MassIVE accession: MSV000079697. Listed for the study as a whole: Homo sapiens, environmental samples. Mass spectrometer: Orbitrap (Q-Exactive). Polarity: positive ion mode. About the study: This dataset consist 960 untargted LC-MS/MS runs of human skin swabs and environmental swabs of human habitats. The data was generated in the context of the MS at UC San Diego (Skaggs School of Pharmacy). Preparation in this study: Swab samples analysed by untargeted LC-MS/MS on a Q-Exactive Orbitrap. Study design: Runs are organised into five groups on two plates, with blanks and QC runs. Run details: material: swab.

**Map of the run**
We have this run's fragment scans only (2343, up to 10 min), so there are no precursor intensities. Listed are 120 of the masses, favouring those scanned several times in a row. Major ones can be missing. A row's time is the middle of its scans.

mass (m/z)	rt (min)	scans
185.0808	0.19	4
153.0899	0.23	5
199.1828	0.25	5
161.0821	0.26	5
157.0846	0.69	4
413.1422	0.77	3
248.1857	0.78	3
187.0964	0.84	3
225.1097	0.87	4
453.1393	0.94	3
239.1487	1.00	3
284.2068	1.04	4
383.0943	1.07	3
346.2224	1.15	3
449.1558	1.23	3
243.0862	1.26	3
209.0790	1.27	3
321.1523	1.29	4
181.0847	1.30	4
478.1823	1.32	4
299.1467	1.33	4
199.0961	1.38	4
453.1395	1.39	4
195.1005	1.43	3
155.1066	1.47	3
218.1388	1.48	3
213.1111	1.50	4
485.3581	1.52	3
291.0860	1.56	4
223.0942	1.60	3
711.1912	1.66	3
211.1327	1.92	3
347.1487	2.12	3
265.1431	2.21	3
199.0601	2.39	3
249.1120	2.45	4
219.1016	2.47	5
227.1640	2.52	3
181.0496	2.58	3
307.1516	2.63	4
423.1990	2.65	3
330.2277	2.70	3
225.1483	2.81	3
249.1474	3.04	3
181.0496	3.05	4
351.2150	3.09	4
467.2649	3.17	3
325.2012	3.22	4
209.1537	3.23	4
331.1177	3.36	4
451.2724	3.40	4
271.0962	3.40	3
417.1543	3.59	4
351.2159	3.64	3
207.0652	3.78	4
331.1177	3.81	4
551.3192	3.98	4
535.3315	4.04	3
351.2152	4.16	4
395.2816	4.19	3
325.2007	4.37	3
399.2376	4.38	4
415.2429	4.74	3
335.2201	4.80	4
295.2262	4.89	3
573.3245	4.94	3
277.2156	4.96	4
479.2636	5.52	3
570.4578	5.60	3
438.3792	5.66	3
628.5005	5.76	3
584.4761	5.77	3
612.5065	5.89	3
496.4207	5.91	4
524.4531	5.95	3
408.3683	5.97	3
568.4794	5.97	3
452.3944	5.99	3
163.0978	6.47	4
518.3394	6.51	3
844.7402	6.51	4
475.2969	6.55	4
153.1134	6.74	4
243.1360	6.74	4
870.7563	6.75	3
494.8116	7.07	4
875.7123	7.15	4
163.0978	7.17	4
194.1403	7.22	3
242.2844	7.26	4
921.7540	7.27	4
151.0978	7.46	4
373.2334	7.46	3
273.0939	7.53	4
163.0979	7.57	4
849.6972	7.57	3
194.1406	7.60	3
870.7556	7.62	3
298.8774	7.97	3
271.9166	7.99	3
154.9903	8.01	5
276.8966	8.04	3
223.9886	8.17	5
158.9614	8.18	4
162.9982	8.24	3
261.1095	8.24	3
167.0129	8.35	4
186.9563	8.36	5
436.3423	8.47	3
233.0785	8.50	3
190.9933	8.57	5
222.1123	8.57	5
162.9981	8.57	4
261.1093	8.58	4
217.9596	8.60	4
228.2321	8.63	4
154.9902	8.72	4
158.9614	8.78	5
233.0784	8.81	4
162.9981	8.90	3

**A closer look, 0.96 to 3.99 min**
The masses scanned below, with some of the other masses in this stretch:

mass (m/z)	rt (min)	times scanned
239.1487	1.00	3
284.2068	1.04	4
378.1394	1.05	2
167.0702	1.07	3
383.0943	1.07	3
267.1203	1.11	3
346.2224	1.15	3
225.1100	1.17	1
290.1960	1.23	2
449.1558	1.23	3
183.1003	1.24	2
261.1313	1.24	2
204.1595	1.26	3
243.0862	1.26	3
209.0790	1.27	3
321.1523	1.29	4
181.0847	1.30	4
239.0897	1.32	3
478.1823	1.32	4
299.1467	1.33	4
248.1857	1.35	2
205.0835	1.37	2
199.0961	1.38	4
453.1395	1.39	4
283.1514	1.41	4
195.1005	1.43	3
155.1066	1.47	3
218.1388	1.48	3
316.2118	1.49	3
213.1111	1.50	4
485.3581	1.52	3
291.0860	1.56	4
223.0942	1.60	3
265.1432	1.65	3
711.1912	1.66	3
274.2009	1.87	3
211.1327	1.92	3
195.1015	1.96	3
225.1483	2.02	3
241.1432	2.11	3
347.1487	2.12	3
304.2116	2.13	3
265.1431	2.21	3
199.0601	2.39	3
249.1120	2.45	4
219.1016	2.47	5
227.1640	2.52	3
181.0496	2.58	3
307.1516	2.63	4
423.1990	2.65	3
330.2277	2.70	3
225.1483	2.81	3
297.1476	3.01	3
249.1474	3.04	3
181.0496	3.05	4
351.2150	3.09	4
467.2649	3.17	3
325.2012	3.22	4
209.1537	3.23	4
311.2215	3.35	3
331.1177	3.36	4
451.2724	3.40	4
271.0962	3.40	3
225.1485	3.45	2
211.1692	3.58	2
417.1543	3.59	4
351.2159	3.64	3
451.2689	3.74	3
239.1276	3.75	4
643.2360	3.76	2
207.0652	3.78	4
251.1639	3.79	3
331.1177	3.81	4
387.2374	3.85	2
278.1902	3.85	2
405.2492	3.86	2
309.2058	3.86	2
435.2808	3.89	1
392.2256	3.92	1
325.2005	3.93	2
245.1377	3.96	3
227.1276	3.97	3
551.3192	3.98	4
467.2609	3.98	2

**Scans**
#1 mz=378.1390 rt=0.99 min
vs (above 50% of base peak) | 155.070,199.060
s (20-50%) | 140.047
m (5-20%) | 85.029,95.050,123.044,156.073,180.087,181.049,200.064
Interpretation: Glucosyringic acid, COc1cc(C(=O)O)cc(OC)c1OC1OC(CO)C(O)C(O)C1O or a close isomer (C15H20O10, [M+NH4]+). Estimated probability 0.94.
Chance of each structure for C15H20O10 [M+NH4]+:
  Glucosyringic acid, COc1cc(C(=O)O)cc(OC)c1OC1OC(CO)C(O)C(O)C1O 40%
  Benzoic acid + 1O, 2MeO, O-Hex, COc1cc(C(=O)OC2OC(CO)C(O)C(O)C2O)cc(OC)c1O 12%
  not listed 48%
Peak assignments:
  199.060 C9H11O5+
  181.049 C9H9O4+
  180.087 C6H14NO5+
  155.070 C8H11O3+
  140.047 C7H8O3+•
  123.044 C7H7O2+
  95.050 C6H7O+
  85.029 C4H5O2+

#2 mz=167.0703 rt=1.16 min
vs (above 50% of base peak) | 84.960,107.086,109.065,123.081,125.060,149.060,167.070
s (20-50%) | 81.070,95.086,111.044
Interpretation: Ion C9H11O3+, likely [M+H]+ of C9H10O3; structure open. Estimated probability 0.79.
Peak assignments:
  167.070 C9H11O3+ precursor
  149.060 C9H9O2+
  125.060 C7H9O2+
  111.044 C6H7O2+
  109.065 C7H9O+
  95.086 C7H11+
  81.070 C6H9+

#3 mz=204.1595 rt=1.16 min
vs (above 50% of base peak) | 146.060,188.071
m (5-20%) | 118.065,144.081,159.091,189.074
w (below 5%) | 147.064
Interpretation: Tentative composition C10H22NO3+. A better scan would help confirm this. Some main peaks are unassigned, so the spectrum may be mixed.

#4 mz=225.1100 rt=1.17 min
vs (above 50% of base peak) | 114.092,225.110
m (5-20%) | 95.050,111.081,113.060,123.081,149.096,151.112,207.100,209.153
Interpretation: Tentative composition C10H18NaO4+.

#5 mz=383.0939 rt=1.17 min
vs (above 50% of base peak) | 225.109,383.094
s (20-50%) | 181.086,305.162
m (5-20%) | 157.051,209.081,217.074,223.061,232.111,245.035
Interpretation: Appears at about the same time as scan 1, and together they fit one molecule, C15H20O10, as [M+NH4]+ there and [M+Na]+ here. So this ion is probably C15H20NaO10+.

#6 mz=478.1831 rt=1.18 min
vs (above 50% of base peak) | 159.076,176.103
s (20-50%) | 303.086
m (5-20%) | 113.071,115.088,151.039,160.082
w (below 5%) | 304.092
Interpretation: Fragments with one fitting formula: 159.076 C6H11N2O3+, 113.071 C5H9N2O+.

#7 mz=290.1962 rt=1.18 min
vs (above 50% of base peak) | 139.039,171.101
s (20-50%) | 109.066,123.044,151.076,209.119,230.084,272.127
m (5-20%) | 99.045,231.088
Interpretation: Tentative composition C14H28NO5+. A better scan would help confirm this. Estimated probability 0.80.
Peak assignments:
  171.101 C9H15O3+
  151.076 C9H11O2+
  139.039 C7H7O3+
  123.044 C7H7O2+

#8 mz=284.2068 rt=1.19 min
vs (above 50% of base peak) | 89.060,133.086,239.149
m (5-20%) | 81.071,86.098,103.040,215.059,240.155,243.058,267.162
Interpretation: Ion C12H30NO6+, likely [M+NH4]+ of C12H26O6; structure open. Estimated probability 0.82.
Chance of each structure for C12H26O6 [M+NH4]+:
  3,6,9,12,15-Pentaoxaheptadecan-1-ol, CCOCCOCCOCCOCCOCCO 30%
  not listed 70%
Peak assignments:
  239.149 C10H23O6+
  133.086 C6H13O3+
  103.040 C4H7O3+
  89.060 C4H9O2+

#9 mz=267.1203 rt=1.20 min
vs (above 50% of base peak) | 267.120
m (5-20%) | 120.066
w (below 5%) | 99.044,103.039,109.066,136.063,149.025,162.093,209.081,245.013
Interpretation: Tentative composition C12H20NaO5+. A better scan would help confirm this.

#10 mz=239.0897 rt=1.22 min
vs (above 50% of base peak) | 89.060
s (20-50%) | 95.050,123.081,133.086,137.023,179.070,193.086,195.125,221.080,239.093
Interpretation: Ion C10H16NaO5+, likely [M+Na]+ of C10H16O5; structure open. A better scan would help confirm this. Estimated probability 0.86.
Peak assignments:
  179.070 C10H11O3+
  137.023 C7H5O3+
  133.086 C6H13O3+
  95.050 C6H7O+
  89.060 C4H9O2+

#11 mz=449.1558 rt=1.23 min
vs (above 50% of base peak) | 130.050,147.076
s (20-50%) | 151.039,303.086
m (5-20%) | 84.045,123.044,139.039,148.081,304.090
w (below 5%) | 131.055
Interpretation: Ion C21H25N2O9+, likely [M+H]+ of C21H24N2O9; structure open. Estimated probability 0.88.
Chance of each structure for C21H24N2O9 [M+H]+:
  NC(=O)CCC(NCc1c(O)cc(O)c2c1OC(c1ccc(O)c(O)c1)C(O)C2)C(=O)O (in silico) 15%
  not listed 85%
Peak assignments:
  303.086 C16H15O6+
  151.039 C8H7O3+
  147.076 C5H11N2O3+
  139.039 C7H7O3+
  130.050 C5H8NO3+
  123.044 C7H7O2+
  84.045 C4H6NO+

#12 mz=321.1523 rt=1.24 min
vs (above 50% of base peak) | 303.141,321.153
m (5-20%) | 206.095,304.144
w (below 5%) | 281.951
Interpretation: Precursor loses H2O to 303.141. Candidate ion formulas, none certain: C18H25O3S+ 0.13.

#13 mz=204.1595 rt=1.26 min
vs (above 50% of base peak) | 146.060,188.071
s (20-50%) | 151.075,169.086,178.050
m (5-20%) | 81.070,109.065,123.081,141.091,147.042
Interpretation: Tentative composition C10H22NO3+. A better scan would help confirm this. Some main peaks are unassigned, so the spectrum may be mixed.

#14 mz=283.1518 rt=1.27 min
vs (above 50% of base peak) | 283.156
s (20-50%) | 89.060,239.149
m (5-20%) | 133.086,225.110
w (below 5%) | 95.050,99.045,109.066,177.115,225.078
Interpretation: Fragments with one fitting formula: 133.086 C6H13O3+, 89.060 C4H9O2+. Commonly read as 133.086 (polyethylene glycol unit), 89.060 (polyethylene glycol unit), though other structures fit.

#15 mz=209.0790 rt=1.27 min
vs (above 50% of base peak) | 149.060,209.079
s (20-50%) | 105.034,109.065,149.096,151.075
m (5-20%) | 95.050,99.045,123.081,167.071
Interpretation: Ion C9H14NaO4+, likely [M+Na]+ of C9H14O4; structure open. A better scan would help confirm this. Estimated probability 0.72.
Peak assignments:
  209.079 C9H14NaO4+ precursor
  167.071 C9H11O3+
  151.075 C9H11O2+
  149.060 C9H9O2+
  109.065 C7H9O+
  105.034 C7H5O+
  99.045 C5H7O2+
  95.050 C6H7O+

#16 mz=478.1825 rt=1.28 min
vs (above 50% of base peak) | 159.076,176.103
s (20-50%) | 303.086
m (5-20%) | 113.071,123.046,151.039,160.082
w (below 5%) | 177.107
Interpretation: Fragments with one fitting formula: 159.076 C6H11N2O3+, 113.071 C5H9N2O+.

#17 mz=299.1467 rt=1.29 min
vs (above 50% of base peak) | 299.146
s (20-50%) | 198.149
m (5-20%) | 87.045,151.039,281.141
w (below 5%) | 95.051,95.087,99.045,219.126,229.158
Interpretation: The ion is C13H24NaO6+. A better scan would help confirm this.

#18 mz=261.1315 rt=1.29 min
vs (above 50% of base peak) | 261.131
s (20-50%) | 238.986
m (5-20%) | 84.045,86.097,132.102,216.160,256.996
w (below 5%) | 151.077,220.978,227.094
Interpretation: Fragments with one fitting formula: 132.102 C6H14NO2+, 86.097 C5H12N+, 84.045 C4H6NO+. Commonly read as 86.097 (leucine or isoleucine immonium), 84.045 (glutamate or glutamine fragment), though other structures fit.

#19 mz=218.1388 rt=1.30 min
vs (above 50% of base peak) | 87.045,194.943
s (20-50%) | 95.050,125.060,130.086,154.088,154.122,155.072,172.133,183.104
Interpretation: The ion is C10H20NO4+.

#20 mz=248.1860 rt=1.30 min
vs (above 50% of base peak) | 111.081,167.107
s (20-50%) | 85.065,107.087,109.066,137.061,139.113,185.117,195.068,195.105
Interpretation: Tentative composition C12H26NO4+.

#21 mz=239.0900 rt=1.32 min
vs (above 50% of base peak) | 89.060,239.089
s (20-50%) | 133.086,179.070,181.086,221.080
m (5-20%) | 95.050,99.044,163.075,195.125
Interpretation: Tentative composition C10H16NaO5+. A better scan would help confirm this. Estimated probability 0.66.
Peak assignments:
  239.089 C10H16NaO5+ precursor
  181.086 C10H13O3+
  179.070 C10H11O3+
  163.075 C10H11O2+
  133.086 C6H13O3+
  99.044 C5H7O2+
  95.050 C6H7O+
  89.060 C4H9O2+

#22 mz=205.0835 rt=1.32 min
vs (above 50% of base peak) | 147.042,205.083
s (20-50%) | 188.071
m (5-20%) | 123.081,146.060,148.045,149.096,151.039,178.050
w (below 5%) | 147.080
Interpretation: Ion C10H14NaO3+, likely [M+Na]+ of C10H14O3; structure open. A better scan would help confirm this. Estimated probability 0.79.
Peak assignments:
  205.083 C10H14NaO3+ precursor
  147.080 C10H11O+
  147.042 C7H8NaO2+

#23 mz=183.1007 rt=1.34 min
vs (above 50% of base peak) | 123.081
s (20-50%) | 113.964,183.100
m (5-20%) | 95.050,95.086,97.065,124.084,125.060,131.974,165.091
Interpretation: Ion C10H15O3+, likely [M+H]+ of C10H14O3; structure open. Estimated probability 0.82.
Peak assignments:
  183.100 C10H15O3+ precursor
  165.091 C10H13O2+
  125.060 C7H9O2+
  97.065 C6H9O+
  95.086 C7H11+
  95.050 C6H7O+

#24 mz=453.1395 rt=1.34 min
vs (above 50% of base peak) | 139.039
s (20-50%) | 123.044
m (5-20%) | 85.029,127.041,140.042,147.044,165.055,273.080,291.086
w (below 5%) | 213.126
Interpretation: [M+H]+ of C21H24O11; a weak lead is Catechin 7-O-glucopyranoside, OCC1OC(Oc2cc(O)c3c(c2)OC(c2ccc(O)c(O)c2)C(O)C3)C(O)C(O)C1O or something close to it. Estimated probability 0.50.
Peak assignments:
  291.086 C15H15O6+
  165.055 C9H9O3+
  147.044 C9H7O2+
  139.039 C7H7O3+
  123.044 C7H7O2+
  85.029 C4H5O2+

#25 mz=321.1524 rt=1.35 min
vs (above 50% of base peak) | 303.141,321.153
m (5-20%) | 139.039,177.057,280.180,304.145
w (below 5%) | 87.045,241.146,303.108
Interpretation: Precursor loses H2O to 303.141. Fragments with one fitting formula: 139.039 C7H7O3+.

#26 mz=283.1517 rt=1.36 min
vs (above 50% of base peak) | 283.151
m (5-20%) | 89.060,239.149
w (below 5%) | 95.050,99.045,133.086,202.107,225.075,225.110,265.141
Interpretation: Tentative composition C13H24NaO5+. A better scan would help confirm this.

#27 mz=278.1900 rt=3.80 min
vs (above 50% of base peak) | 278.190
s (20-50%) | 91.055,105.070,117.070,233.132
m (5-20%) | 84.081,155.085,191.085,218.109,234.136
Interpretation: C20H23N, seen as [M+H]+. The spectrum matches Amitriptyline, CN(C)CCC=C1c2ccccc2CCc2ccccc21 (MSI level 2).
Peak assignments:
  278.190 C20H24N+ precursor
  233.132 C18H17+
  218.109 C17H14+•
  191.085 C15H11+
  155.085 C12H11+
  117.070 C9H9+
  105.070 C8H9+
  91.055 C7H7+ benzyl/tropylium
  84.081 C5H10N+

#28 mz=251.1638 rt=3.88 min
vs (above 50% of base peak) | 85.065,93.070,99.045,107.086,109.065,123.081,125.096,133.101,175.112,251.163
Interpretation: The ion is C15H23O3+. Estimated probability 1.00.
Peak assignments:
  251.163 C15H23O3+ precursor
  175.112 C12H15O+
  133.101 C10H13+
  109.065 C7H9O+
  107.086 C8H11+
  99.045 C5H7O2+
  93.070 C7H9+
  85.065 C5H9O+

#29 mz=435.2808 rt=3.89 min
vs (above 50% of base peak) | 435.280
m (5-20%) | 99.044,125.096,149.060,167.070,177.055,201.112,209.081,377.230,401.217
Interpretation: Fragments with one fitting formula: 99.044 C5H7O2+.

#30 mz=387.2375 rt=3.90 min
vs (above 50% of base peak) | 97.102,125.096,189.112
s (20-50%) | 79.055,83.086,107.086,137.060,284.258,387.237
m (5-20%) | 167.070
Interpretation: The ion is C20H35O7+. Estimated probability 0.97.
Peak assignments:
  387.237 C20H35O7+ precursor
  189.112 C9H17O4+
  167.070 C9H11O3+
  137.060 C8H9O2+
  107.086 C8H11+
  97.102 C7H13+
  83.086 C6H11+
  79.055 C6H7+

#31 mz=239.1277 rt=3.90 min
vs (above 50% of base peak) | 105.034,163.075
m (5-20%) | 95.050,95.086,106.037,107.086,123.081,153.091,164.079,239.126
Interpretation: Ion C13H19O4+, likely [M+H]+ of C13H18O4; structure open. Estimated probability 0.92.
Peak assignments:
  239.126 C13H19O4+ precursor
  163.075 C10H11O2+
  153.091 C9H13O2+
  107.086 C8H11+
  105.034 C7H5O+
  95.086 C7H11+
  95.050 C6H7O+

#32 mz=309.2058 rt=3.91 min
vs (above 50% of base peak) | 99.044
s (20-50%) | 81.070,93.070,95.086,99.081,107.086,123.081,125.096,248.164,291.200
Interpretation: The ion is C18H29O4+. Estimated probability 1.00.
Peak assignments:
  107.086 C8H11+
  99.081 C6H11O+
  99.044 C5H7O2+
  95.086 C7H11+
  93.070 C7H9+
  81.070 C6H9+

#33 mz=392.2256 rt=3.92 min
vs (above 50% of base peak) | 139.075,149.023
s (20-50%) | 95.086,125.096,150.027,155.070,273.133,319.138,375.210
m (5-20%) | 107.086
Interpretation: Fragments with one fitting formula: 155.070 C8H11O3+, 107.086 C8H11+, 95.086 C7H11+. Candidate ion formulas, none certain: C16H35NNaO8+ 0.09.

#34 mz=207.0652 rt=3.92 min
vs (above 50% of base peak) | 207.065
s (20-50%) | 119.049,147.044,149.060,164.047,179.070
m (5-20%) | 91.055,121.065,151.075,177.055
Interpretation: The ion is C11H11O4+. Estimated probability 1.00.
Chance of each structure:
  4-(hydroxymethyl)-5,7-dimethoxy-3H-2-benzofuran-1-one, COc1cc(OC)c2c(c1CO)COC2=O as [M+H-H2O]+ 7%
  5,7-dimethoxy-1-benzofuran-2-carbaldehyde, COc1cc(OC)c2oc(C=O)cc2c1 as [M+H]+ 4%
  not listed 89%
Peak assignments:
  207.065 C11H11O4+ precursor
  179.070 C10H11O3+
  177.055 C10H9O3+
  164.047 C9H8O3+•
  151.075 C9H11O2+
  149.060 C9H9O2+
  147.044 C9H7O2+
  121.065 C8H9O+
  119.049 C8H7O+
  91.055 C7H7+

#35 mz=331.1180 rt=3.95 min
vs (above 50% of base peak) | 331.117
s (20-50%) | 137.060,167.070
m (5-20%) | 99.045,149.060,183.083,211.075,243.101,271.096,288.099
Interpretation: Ion C18H19O6+, likely [M+H]+ of C18H18O6; structure open. Estimated probability 0.82.
Peak assignments:
  331.117 C18H19O6+ precursor
  288.099 C16H16O5+•
  271.096 C16H15O4+
  243.101 C15H15O3+
  211.075 C14H11O2+
  167.070 C9H11O3+
  149.060 C9H9O2+
  137.060 C8H9O2+
  99.045 C5H7O2+

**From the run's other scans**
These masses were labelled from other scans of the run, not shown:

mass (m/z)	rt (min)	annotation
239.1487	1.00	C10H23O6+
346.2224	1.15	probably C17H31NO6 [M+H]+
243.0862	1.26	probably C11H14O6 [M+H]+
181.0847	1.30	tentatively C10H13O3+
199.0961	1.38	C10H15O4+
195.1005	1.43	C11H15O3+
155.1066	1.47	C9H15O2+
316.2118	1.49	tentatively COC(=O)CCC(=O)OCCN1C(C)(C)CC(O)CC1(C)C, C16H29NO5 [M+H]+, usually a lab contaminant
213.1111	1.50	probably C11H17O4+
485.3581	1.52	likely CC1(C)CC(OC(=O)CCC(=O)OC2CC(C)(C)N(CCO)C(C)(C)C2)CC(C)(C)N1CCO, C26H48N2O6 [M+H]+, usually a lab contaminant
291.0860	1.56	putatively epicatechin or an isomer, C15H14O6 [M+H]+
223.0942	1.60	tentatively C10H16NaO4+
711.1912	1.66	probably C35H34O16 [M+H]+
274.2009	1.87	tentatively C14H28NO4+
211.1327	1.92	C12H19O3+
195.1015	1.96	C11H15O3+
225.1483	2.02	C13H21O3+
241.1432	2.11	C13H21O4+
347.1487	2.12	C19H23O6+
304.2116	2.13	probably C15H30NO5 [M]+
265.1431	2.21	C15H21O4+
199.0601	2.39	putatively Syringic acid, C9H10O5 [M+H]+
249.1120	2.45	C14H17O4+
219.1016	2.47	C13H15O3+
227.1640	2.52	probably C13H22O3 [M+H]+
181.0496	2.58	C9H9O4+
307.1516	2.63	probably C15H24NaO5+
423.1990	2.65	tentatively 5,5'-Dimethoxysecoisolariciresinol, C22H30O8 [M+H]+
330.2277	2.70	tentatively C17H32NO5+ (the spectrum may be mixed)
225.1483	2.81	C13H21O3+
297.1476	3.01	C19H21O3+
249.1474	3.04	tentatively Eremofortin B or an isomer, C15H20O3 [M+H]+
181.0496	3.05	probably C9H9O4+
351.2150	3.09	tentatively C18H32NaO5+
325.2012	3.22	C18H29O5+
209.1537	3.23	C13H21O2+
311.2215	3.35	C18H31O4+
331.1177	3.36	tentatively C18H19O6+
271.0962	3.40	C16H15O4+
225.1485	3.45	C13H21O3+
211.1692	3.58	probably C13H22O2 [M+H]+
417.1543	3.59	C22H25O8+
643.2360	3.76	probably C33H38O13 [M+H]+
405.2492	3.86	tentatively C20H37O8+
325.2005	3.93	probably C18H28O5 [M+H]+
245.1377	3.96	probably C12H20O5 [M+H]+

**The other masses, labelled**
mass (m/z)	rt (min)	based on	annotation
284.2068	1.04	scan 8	probably C12H26O6 [M+NH4]+
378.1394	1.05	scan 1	Glucosyringic acid or an isomer, C15H20O10 [M+NH4]+
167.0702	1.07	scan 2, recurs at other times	probably C9H10O3 [M+H]+ (perhaps background, or a peak's tail)
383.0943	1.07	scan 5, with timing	probably [M+Na]+ of the molecule that gives 378.1394 (Glucosyringic acid or an isomer)
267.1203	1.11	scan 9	tentatively C12H20NaO5+
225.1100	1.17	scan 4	tentatively C10H18NaO4+
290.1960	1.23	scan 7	tentatively C14H28NO5+
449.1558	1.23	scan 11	probably C21H24N2O9 [M+H]+
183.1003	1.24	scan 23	probably C10H14O3 [M+H]+
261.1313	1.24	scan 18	no label
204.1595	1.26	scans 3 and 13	tentatively C10H22NO3+ (the spectrum may be mixed)
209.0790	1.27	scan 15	probably C9H14O4 [M+Na]+
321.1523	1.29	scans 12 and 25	no label
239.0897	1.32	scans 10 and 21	probably C10H16O5 [M+Na]+
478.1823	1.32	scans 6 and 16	no label
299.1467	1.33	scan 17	probably C13H24NaO6+
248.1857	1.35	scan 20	tentatively C12H26NO4+
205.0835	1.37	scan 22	probably C10H14O3 [M+Na]+
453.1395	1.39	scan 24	tentatively Catechin 7-O-glucopyranoside or an isomer, C21H24O11 [M+H]+
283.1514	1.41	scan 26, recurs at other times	tentatively C13H24NaO5+ (perhaps background, or a peak's tail)
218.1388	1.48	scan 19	probably C10H20NO4+
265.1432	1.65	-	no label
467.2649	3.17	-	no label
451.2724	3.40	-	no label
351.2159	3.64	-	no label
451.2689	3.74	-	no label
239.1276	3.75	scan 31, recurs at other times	probably C13H18O4 [M+H]+ (perhaps background, or a peak's tail)
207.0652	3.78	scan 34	C11H11O4+
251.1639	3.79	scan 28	C15H23O3+
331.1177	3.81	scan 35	probably C18H18O6 [M+H]+
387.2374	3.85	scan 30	C20H35O7+
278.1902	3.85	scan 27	putatively Amitriptyline, C20H23N [M+H]+
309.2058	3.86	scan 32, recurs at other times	C18H29O4+ (perhaps background, or a peak's tail)
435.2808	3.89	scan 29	no label
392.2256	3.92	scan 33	no label
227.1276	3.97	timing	probably [M+H-H2O]+ of the molecule that gives 245.1377 (C12H20O5)
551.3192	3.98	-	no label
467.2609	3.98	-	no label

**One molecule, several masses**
- At 1.05 min, 2 masses probably come from one molecule, Glucosyringic acid or an isomer (C15H20O10): 378.1394 [M+NH4]+ and 383.0943 [M+Na]+.
- At 3.96 min, 2 masses probably come from one molecule, C12H20O5: 245.1377 [M+H]+ and 227.1276 [M+H-H2O]+.